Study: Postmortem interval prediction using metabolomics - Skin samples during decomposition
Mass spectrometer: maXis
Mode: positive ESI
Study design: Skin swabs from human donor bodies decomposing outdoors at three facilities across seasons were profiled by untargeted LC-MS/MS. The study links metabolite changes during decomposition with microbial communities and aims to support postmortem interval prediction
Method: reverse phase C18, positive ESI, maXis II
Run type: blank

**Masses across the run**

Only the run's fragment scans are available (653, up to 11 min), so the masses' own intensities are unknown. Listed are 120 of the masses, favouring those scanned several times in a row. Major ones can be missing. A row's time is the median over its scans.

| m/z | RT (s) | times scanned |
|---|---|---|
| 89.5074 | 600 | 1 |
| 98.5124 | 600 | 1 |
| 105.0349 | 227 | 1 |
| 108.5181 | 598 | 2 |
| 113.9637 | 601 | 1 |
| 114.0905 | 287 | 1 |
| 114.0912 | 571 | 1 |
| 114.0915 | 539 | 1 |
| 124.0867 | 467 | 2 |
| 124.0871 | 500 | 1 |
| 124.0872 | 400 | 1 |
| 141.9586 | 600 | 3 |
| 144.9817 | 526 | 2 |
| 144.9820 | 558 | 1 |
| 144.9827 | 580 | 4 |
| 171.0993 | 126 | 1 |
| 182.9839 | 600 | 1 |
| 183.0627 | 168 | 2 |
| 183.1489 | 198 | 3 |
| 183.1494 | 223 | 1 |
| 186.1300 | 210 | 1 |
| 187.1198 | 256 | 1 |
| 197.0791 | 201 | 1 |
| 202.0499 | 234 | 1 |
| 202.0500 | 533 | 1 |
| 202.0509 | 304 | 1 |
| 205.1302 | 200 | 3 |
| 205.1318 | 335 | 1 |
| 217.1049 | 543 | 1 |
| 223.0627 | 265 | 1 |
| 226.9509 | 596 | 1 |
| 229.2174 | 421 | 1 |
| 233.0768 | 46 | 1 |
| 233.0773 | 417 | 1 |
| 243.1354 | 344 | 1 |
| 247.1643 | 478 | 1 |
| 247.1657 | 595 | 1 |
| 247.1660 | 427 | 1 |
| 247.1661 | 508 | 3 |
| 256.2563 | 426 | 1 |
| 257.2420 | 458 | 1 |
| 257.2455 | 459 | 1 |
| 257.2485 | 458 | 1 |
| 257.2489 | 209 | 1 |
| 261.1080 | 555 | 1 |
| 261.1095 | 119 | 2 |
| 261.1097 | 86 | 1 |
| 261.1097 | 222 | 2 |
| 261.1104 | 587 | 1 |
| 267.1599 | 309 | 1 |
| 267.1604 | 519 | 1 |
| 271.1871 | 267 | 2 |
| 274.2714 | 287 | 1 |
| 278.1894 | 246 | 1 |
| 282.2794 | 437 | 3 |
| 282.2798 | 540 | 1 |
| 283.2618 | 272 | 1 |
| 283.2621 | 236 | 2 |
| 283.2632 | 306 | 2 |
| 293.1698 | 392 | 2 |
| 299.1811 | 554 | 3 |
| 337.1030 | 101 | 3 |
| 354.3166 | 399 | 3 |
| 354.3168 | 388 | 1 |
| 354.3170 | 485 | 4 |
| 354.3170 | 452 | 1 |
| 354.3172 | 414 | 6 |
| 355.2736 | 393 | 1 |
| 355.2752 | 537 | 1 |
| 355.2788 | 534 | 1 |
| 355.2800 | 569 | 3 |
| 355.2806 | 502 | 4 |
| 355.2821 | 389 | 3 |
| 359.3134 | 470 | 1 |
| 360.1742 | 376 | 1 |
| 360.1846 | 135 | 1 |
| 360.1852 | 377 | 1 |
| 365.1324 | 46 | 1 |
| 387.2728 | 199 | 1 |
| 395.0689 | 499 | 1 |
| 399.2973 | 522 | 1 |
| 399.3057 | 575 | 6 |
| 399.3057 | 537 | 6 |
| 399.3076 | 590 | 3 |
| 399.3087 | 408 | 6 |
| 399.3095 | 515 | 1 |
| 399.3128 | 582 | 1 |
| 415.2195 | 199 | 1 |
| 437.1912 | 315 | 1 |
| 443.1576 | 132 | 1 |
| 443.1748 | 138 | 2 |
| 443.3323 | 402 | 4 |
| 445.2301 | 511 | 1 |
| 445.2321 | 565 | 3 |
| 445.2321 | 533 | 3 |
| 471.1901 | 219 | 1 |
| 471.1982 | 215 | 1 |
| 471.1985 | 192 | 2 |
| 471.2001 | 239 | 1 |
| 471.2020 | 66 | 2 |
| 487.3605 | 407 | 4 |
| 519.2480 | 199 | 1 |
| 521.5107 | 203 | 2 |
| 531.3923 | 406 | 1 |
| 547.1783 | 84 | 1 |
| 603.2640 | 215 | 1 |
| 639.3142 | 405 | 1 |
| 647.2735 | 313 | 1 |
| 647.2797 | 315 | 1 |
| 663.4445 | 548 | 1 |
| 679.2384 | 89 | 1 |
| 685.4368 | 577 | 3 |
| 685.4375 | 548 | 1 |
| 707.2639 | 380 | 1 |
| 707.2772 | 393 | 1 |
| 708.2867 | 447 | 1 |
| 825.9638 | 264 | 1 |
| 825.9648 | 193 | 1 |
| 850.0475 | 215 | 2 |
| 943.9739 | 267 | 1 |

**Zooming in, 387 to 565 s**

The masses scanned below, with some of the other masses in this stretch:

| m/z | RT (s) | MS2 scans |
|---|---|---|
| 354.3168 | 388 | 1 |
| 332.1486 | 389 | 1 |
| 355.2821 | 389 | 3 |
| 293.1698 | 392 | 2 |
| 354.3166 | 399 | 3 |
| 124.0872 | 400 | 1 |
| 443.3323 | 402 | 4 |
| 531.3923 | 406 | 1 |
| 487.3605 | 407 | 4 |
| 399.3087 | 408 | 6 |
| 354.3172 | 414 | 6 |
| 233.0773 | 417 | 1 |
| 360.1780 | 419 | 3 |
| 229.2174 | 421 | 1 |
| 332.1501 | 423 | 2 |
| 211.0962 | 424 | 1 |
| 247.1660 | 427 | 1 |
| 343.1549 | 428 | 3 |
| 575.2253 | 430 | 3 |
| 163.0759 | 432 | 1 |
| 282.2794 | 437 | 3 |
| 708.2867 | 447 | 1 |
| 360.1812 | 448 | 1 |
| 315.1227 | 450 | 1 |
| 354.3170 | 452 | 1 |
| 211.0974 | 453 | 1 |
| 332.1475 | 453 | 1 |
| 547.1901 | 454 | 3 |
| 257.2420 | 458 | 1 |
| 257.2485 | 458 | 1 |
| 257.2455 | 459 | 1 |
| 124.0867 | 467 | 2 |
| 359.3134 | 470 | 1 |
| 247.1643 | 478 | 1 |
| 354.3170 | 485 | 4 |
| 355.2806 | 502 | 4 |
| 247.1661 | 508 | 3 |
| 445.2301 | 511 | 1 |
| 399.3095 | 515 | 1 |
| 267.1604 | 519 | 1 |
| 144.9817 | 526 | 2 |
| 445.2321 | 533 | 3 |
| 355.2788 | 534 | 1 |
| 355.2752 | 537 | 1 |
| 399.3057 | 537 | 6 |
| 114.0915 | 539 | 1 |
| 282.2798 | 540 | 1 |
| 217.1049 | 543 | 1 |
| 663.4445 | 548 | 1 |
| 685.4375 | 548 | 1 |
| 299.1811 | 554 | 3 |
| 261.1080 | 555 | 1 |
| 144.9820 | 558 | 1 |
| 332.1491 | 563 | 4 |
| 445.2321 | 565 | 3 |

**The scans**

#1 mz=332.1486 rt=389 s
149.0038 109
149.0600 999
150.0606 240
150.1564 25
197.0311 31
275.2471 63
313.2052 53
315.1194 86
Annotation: Diethylene glycol dibenzoate, O=C(OCCOCCOC(=O)c1ccccc1)c1ccccc1; C18H18O5, [M+NH4]+. No standard was run.
Structure candidates for C18H18O5 [M+NH4]+, most likely first: 0.94 Diethylene glycol dibenzoate, O=C(OCCOCCOC(=O)c1ccccc1)c1ccccc1; 0.06 none of these

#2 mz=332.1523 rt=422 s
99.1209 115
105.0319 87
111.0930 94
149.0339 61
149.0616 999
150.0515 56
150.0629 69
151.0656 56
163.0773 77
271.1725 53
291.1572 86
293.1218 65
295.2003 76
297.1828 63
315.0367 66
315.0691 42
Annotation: Ion formula probably C18H22NO5+. This scan alone may not settle the call.
Structure candidates for C18H18O5 [M+NH4]+, most likely first: 0.29 Diethylene glycol dibenzoate, O=C(OCCOCCOC(=O)c1ccccc1)c1ccccc1; 0.71 none of these

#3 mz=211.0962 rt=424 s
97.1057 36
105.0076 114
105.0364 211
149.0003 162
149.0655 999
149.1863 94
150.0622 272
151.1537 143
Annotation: Ion formula C11H15O4+; adduct and structure open. This scan alone may not settle the call. Some main peaks are unassigned, so the spectrum may be mixed.

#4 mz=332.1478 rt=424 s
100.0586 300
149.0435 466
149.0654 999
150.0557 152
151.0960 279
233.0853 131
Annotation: Ion formula C18H22NO5+; adduct and structure open. This scan alone may not settle the call. Some main peaks are unassigned, so the spectrum may be mixed.

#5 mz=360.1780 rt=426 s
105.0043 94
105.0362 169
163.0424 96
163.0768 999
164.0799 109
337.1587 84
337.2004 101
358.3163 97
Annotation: [M+NH4]+ of C20H22O5; a weak lead is Di(propylene glycol) dibenzoate, CC(COCC(C)OC(=O)c1ccccc1)OC(=O)c1ccccc1 or something close to it. Class: Benzene and substituted derivatives. This scan alone may not settle the call.
Structure candidates for C20H22O5 [M+NH4]+, most likely first: 0.42 Di(propylene glycol) dibenzoate, CC(COCC(C)OC(=O)c1ccccc1)OC(=O)c1ccccc1; 0.14 2-(2-benzoyloxypropoxy)propyl benzoate, CC(COC(=O)c1ccccc1)OCC(C)OC(=O)c1ccccc1; 0.09 2-(1-benzoyloxypropan-2-yloxy)propyl benzoate, CC(COC(=O)c1ccccc1)OC(C)COC(=O)c1ccccc1; 0.07 3-(3-benzoyloxypropoxy)propyl benzoate, O=C(OCCCOCCCOC(=O)c1ccccc1)c1ccccc1; 0.28 none of these

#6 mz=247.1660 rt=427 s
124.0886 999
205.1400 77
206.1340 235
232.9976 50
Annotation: Ion formula probably C12H19N6+. This scan alone may not settle the call.

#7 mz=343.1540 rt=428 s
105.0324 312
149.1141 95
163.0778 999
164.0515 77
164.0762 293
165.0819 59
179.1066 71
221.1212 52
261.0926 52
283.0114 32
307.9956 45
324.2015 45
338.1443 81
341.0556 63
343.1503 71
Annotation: Ion formula C20H23O5+; adduct and structure open. This scan alone may not settle the call. Some main peaks are unassigned, so the spectrum may be mixed.

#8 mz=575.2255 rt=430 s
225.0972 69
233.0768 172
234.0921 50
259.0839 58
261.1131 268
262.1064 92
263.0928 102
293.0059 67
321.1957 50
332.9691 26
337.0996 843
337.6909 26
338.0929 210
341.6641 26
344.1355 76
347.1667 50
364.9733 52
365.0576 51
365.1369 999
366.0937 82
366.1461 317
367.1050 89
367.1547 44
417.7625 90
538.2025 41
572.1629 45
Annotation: C31H36NaO9+; most likely C31H36O9 as [M+Na]+. No structure assigned.

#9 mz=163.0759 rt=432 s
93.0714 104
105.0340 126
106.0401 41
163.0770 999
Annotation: Ion formula C10H11O2+; adduct and structure open. May be an in-source fragment.

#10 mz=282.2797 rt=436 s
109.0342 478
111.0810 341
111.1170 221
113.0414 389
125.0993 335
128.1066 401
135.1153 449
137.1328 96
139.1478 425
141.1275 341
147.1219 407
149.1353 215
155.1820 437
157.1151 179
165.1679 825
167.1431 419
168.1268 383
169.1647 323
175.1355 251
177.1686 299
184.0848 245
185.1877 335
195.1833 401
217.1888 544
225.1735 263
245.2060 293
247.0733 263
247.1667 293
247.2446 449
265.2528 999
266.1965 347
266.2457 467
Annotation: Losses from the precursor: NH3 to 265.2528, H2O + NH3 to 247.2446. Fragments with one fitting formula: 139.1478 C10H19+, 111.1170 C8H15+.

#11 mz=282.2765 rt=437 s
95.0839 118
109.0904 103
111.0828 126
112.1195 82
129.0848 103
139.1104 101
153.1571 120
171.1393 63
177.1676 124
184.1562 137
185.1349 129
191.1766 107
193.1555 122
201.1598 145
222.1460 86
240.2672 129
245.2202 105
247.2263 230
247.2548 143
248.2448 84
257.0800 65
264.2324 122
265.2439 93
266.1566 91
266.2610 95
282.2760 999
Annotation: Losses from the precursor: C2H2O to 240.2672. Ion formula C18H36NO+; adduct and structure open. This scan alone may not settle the call.

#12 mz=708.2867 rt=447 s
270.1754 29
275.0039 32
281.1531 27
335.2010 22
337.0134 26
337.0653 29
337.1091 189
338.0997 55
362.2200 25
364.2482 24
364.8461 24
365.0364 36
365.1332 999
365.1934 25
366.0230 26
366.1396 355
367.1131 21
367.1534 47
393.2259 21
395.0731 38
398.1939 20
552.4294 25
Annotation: Candidate ion formulas, none certain: C34H46NO15+, score 0.12.

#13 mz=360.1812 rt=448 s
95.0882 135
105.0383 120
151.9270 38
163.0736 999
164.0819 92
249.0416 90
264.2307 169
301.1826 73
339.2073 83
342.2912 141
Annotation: Ion formula probably C20H26NO5+. Some main peaks are unassigned, so the spectrum may be mixed.

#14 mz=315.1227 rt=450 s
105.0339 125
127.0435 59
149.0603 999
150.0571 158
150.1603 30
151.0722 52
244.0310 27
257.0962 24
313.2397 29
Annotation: C18H19O5+; most likely C18H18O5 as [M+H]+. No structure assigned. This scan alone may not settle the call.
Structure candidates for C18H18O5 [M+H]+, most likely first: 0.15 Diethylene glycol dibenzoate, O=C(OCCOCCOC(=O)c1ccccc1)c1ccccc1; 0.85 none of these

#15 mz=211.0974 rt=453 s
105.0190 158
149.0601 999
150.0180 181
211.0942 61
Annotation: [M+H]+ of C11H14O4, probably 2-(2-Hydroxyethoxy)ethyl benzoate, O=C(OCCOCCO)c1ccccc1. Class: Benzene and substituted derivatives. This scan alone may not settle the call.
Structure candidates for C11H14O4 [M+H]+, most likely first: 0.75 2-(2-Hydroxyethoxy)ethyl benzoate, O=C(OCCOCCO)c1ccccc1; 0.25 none of these

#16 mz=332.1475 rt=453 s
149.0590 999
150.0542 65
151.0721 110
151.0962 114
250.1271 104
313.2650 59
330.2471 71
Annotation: Ion formula probably C18H22NO5+.

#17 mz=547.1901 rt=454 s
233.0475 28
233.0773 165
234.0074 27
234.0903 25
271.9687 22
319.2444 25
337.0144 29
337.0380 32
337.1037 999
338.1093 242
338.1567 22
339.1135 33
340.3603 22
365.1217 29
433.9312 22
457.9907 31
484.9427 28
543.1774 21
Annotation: Candidate ion formulas, none certain: C26H31N2O11+, score 0.11.

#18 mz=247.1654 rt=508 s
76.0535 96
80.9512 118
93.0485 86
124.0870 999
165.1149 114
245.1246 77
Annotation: Ion formula C12H19N6+; adduct and structure open.

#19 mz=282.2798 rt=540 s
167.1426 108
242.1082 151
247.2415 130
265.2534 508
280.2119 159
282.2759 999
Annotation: Ion formula C18H36NO+; adduct and structure open.

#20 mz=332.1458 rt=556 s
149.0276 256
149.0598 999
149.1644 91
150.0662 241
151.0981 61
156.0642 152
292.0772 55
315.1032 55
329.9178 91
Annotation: Ion formula C18H22NO5+; adduct and structure open.

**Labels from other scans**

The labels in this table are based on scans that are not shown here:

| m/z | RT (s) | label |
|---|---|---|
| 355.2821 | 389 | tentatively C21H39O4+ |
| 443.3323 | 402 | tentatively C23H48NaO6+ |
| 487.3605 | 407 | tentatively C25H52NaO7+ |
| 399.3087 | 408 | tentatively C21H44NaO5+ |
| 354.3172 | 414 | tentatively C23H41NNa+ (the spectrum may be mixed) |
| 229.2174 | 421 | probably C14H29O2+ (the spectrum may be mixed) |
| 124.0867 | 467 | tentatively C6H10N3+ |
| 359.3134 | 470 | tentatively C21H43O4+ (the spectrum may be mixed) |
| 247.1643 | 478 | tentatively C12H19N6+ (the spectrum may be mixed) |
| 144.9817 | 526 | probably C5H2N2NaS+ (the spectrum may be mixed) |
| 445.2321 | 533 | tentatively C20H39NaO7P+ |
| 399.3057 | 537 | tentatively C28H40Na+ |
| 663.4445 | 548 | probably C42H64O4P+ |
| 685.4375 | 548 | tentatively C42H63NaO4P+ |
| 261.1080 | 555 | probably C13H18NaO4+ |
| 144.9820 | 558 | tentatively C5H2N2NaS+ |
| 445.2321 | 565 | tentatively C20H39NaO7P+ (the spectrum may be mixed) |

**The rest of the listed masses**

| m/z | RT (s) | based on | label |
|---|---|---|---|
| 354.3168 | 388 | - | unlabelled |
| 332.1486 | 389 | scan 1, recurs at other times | Diethylene glycol dibenzoate, C18H18O5 [M+NH4]+, usually a lab contaminant (perhaps background, or a peak's tail) |
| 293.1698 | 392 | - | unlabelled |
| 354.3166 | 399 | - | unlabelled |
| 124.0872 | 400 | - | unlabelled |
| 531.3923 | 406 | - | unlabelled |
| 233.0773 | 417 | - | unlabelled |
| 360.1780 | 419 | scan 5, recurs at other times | tentatively Di(propylene glycol) dibenzoate or an isomer, C20H22O5 [M+NH4]+, usually a lab contaminant (perhaps background, or a peak's tail) |
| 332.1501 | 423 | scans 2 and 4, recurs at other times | tentatively C18H22NO5+ (perhaps background, or a peak's tail) |
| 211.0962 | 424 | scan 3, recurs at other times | probably C11H15O4+ (the spectrum may be mixed) (perhaps background, or a peak's tail) |
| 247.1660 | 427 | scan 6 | tentatively C12H19N6+ |
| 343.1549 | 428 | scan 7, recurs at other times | probably C20H23O5+ (the spectrum may be mixed) (perhaps background, or a peak's tail) |
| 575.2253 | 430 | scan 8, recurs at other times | probably C31H36O9 [M+Na]+ (perhaps background, or a peak's tail) |
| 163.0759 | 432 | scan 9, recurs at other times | C10H11O2+ (perhaps background, or a peak's tail) |
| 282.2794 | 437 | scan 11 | probably C18H36NO+ |
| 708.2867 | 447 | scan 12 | unlabelled |
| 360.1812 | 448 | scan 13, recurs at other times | tentatively C20H26NO5+ (the spectrum may be mixed) (perhaps background, or a peak's tail) |
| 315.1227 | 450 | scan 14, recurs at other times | probably C18H18O5 [M+H]+ (perhaps background, or a peak's tail) |
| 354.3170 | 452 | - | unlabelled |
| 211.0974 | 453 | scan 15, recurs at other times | likely 2-(2-Hydroxyethoxy)ethyl benzoate, C11H14O4 [M+H]+, usually a lab contaminant (perhaps background, or a peak's tail) |
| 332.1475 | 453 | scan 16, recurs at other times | tentatively C18H22NO5+ (perhaps background, or a peak's tail) |
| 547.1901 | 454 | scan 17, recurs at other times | unlabelled (perhaps background, or a peak's tail) |
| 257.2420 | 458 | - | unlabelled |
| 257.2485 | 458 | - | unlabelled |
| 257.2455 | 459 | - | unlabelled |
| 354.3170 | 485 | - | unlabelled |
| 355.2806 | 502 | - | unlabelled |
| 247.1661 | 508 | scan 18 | C12H19N6+ |
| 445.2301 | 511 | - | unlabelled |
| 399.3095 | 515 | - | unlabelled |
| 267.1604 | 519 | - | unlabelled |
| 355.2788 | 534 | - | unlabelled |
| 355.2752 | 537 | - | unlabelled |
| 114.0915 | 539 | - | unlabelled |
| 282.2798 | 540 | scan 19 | C18H36NO+ |
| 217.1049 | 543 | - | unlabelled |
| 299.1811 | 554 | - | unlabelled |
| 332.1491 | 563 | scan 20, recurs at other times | C18H22NO5+ (perhaps background, or a peak's tail) |